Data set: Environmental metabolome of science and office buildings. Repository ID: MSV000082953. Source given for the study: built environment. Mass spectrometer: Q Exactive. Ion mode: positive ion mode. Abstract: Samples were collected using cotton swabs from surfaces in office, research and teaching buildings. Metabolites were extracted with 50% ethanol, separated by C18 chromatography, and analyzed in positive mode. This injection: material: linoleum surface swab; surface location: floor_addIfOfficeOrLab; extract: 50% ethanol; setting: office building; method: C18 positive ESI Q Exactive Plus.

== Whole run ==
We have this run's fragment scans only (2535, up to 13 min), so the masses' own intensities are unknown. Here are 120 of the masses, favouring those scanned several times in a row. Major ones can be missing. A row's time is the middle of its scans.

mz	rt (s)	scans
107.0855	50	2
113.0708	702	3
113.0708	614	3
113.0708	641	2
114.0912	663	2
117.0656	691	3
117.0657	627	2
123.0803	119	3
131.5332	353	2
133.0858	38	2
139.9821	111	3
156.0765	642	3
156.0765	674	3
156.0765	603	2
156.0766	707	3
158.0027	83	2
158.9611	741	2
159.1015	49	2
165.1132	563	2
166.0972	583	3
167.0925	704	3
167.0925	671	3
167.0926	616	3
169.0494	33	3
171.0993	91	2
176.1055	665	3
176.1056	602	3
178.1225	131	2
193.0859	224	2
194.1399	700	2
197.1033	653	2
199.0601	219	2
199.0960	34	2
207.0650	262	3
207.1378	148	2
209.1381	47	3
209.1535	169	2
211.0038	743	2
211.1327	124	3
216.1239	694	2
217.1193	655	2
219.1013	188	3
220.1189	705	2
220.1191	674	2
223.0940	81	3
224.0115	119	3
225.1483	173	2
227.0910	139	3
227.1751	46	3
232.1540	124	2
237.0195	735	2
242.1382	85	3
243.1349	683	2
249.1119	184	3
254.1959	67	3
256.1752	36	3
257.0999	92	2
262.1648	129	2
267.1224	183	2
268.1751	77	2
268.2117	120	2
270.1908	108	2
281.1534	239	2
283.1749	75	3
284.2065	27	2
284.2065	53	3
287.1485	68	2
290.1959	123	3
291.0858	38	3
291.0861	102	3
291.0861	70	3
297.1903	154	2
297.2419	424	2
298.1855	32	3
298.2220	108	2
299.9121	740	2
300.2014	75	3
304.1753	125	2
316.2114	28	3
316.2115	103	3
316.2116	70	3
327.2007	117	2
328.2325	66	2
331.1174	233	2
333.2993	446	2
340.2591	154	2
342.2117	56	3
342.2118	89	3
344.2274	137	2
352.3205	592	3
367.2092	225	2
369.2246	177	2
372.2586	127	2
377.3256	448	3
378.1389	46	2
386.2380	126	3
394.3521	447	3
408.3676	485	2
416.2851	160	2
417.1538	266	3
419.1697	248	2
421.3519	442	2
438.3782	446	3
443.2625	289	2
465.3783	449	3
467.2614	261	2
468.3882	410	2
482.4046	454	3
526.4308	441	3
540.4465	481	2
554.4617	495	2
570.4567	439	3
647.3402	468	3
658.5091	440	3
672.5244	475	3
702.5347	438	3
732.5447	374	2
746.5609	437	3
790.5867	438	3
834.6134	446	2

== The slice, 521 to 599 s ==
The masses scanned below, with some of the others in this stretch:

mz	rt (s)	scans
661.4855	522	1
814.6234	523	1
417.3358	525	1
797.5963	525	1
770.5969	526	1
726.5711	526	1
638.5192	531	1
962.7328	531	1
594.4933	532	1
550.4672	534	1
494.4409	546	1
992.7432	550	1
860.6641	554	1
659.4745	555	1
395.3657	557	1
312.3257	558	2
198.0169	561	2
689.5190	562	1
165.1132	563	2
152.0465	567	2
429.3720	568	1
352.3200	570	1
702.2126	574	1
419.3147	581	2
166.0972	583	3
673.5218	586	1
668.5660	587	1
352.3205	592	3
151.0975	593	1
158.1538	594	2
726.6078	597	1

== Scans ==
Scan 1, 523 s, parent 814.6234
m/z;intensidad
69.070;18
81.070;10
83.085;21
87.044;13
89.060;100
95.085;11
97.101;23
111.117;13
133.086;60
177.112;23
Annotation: Likely formula C42H84O13 ([M+NH4]+, ion C42H88NO13+). Estimated probability 0.97. Likely class: Organooxygen compounds.
Structure candidates for C42H84O13 [M+NH4]+, most likely first: CCCCCCCCC=CCCCCCCCCOCCOCCOCCOCCOCCOCCOCCOCCOCCOCCOCCOCCO (in silico) (0.14); other (0.86)
Peak assignments: 177.112: C8H17O4+; 133.086: C6H13O3+; 111.117: C8H15+; 97.101: C7H13+; 95.085: C7H11+; 89.060: C4H9O2+; 87.044: C4H7O2+; 83.085: C6H11+; 81.070: C6H9+; 69.070: C5H9+

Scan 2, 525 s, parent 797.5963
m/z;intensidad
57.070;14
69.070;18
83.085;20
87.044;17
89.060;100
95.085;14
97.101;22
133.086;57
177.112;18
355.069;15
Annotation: Appears at about the same time as scan 1, and the two masses fit one molecule, C42H84O13, as [M+NH4]+ there and [M+H]+ here. So this ion is probably C42H85O13+.
Peak assignments: 177.112: C8H17O4+; 133.086: C6H13O3+; 97.101: C7H13+; 95.085: C7H11+; 89.060: C4H9O2+; 87.044: C4H7O2+; 83.085: C6H11+; 69.070: C5H9+; 57.070: C4H9+

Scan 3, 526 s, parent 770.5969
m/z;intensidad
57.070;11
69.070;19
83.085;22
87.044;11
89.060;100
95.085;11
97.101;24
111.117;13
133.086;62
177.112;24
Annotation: Likely formula C40H80O12 ([M+NH4]+, ion C40H84NO12+). Estimated probability 0.97.
Structure candidates for C40H80O12 [M+NH4]+, most likely first: CCCCCCCCC=CCCCCCCCCOCCOCCOCCOCCOCCOCCOCCOCCOCCOCCOCCO (in silico) (0.20); other (0.80)
Peak assignments: 177.112: C8H17O4+; 133.086: C6H13O3+; 111.117: C8H15+; 97.101: C7H13+; 95.085: C7H11+; 89.060: C4H9O2+; 87.044: C4H7O2+; 83.085: C6H11+; 69.070: C5H9+; 57.070: C4H9+

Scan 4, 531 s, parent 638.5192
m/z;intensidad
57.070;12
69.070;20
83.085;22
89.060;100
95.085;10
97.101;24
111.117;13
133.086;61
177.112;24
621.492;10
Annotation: The ion is C34H72NO9+. Estimated probability 0.98. Likely class: Organooxygen compounds.
Peak assignments: 621.492: C34H69O9+; 111.117: C8H15+; 97.101: C7H13+; 95.085: C7H11+; 83.085: C6H11+; 69.070: C5H9+; 57.070: C4H9+

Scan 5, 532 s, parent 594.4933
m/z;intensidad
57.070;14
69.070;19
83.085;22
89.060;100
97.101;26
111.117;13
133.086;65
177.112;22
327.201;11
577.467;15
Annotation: The ion is C32H68NO8+. Estimated probability 0.91. Likely class: Organooxygen compounds.
Peak assignments: 577.467: C32H65O8+; 327.201: C14H31O8+; 111.117: C8H15+; 97.101: C7H13+; 83.085: C6H11+; 69.070: C5H9+; 57.070: C4H9+

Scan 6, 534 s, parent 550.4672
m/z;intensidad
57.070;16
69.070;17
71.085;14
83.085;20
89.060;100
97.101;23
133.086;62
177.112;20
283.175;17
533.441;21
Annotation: The ion is C30H64NO7+. Estimated probability 0.95. Likely class: Organooxygen compounds.
Peak assignments: 533.441: C30H61O7+; 283.175: C12H27O7+; 97.101: C7H13+; 83.085: C6H11+; 71.085: C5H11+; 69.070: C5H9+; 57.070: C4H9+

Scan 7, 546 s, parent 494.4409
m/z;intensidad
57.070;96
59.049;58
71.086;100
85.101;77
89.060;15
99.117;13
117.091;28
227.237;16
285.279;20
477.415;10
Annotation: Likely formula C27H56O6 ([M+NH4]+, ion C27H60NO6+). Estimated probability 0.99. Likely class: Organooxygen compounds.
Structure candidates for C27H56O6 [M+NH4]+, most likely first: CCCCCCCCCCCCOCC(C)OCC(C)OCC(C)OCC(C)OCC(C)O (in silico) (0.19); CCCCCCCCCCCCOC(C)COC(C)COC(C)COC(C)COC(C)CO (0.12); other (0.69)
Peak assignments: 477.415: C27H57O6+; 227.237: C15H31O+; 117.091: C6H13O2+; 99.117: C7H15+; 85.101: C6H13+; 71.086: C5H11+; 59.049: C3H7O+; 57.070: C4H9+

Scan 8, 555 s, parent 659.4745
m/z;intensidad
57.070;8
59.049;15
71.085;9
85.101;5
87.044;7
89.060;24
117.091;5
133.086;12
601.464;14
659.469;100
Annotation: Small ions: 133.086 C6H13O3+, 117.091 C6H13O2+, 89.060 C4H9O2+, 87.044 C4H7O2+, 85.101 C6H13+, 71.085 C5H11+, 59.049 C3H7O+, 57.070 C4H9+. Commonly read as 133.086 (polyethylene glycol unit), 89.060 (polyethylene glycol unit), though other structures fit. Formula: undetermined. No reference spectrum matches.

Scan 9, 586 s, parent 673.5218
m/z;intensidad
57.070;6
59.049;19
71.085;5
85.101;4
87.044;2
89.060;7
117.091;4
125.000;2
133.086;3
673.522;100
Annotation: Likely formula C36H74O9 ([M+Na]+, ion C36H74NaO9+). Another ion of the same compound would help confirm this. Estimated probability 0.88.
Peak assignments: 673.522: precursor; 117.091: C6H13O2+; 87.044: C4H7O2+; 85.101: C6H13+; 71.085: C5H11+; 59.049: C3H7O+; 57.070: C4H9+

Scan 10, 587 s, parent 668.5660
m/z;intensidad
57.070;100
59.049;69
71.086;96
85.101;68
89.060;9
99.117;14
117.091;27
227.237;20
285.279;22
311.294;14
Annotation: Comes out with scan 9, and the two masses fit one molecule, C36H74O9, as [M+Na]+ there and [M+NH4]+ here. So this ion is probably C36H78NO9+.
Structure candidates for C36H74O9 [M+NH4]+, most likely first: CCCCCCCCCCCCOCC(C)OCC(C)OCC(C)OCC(C)OCC(C)OCC(C)OCC(C)OCC(C)O (in silico) (0.13); CCCCCCCCCCCCOC(C)COC(C)COC(C)COC(C)COC(C)COC(C)COC(C)COC(C)CO (0.13); CCCCCCCCCCCCCCOCC(C)OCC(C)OCC(C)OCC(C)OCC(C)OCC(C)OCCOCCO (0.04); other (0.70)
Peak assignments: 311.294: C20H39O2+; 285.279: C18H37O2+; 227.237: C15H31O+; 117.091: C6H13O2+; 99.117: C7H15+; 85.101: C6H13+; 71.086: C5H11+; 59.049: C3H7O+; 57.070: C4H9+

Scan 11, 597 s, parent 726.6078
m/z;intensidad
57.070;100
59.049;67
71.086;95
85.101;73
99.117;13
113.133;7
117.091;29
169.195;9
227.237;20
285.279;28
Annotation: Likely formula C39H80O10 ([M+NH4]+, ion C39H84NO10+). Estimated probability 0.93.
Structure candidates for C39H80O10 [M+NH4]+, most likely first: CCCCCCCCCCCCOCC(C)OCC(C)OCC(C)OCC(C)OCC(C)OCC(C)OCC(C)OCC(C)OCC(C)O (in silico) (0.13); CCCCCCCCCCCCOC(C)COC(C)COC(C)COC(C)COC(C)COC(C)COC(C)COC(C)COC(C)CO (0.10); other (0.77)
Peak assignments: 285.279: C18H37O2+; 227.237: C15H31O+; 169.195: C12H25+; 117.091: C6H13O2+; 113.133: C8H17+; 99.117: C7H15+; 85.101: C6H13+; 71.086: C5H11+; 59.049: C3H7O+; 57.070: C4H9+

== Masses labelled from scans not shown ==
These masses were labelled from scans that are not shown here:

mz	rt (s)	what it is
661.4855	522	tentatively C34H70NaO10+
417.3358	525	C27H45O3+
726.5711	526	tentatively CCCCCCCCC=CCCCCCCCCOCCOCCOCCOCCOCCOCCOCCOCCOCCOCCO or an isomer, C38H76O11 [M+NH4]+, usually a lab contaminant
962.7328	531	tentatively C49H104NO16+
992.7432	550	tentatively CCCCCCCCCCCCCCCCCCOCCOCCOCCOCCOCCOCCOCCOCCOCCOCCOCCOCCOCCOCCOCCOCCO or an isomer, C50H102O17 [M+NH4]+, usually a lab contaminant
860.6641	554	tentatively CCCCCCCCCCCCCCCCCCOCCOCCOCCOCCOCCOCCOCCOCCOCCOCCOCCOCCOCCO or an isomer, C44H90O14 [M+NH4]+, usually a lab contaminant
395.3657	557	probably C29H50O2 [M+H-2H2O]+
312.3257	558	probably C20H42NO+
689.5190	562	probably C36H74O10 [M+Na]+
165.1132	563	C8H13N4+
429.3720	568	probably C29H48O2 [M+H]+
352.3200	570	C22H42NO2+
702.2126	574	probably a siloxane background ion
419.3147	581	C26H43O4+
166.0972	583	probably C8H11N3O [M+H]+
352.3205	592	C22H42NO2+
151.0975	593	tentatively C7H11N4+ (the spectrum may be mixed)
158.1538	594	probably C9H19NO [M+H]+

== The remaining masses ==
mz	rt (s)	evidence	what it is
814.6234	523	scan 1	probably C42H84O13 [M+NH4]+, in a PEG-type series, so probably a contaminant
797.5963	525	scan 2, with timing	probably [M+H]+ of the molecule that gives 814.6234 (C42H84O13), in a PEG-type series, so probably a contaminant
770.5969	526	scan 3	probably C40H80O12 [M+NH4]+, in a PEG-type series, so probably a contaminant
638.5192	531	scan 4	C34H72NO9+, in a PEG-type series, so probably a contaminant
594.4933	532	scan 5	C32H68NO8+, in a PEG-type series, so probably a contaminant
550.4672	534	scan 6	C30H64NO7+, in a PEG-type series, so probably a contaminant
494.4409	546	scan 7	probably C27H56O6 [M+NH4]+
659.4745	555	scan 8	unlabelled
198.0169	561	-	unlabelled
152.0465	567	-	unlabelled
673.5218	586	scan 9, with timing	probably [M+Na]+ of the molecule that gives 668.5660 (C36H74O9)
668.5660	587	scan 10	probably C36H74O9 [M+NH4]+
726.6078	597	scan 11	probably C39H80O10 [M+NH4]+

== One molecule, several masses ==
- At 523 s, 2 masses probably come from one molecule, C42H84O13, in a PEG-type series, so probably a contaminant: 814.6234 [M+NH4]+ and 797.5963 [M+H]+.
- At 587 s, 2 masses probably come from one molecule, C36H74O9: 668.5660 [M+NH4]+ and 673.5218 [M+Na]+.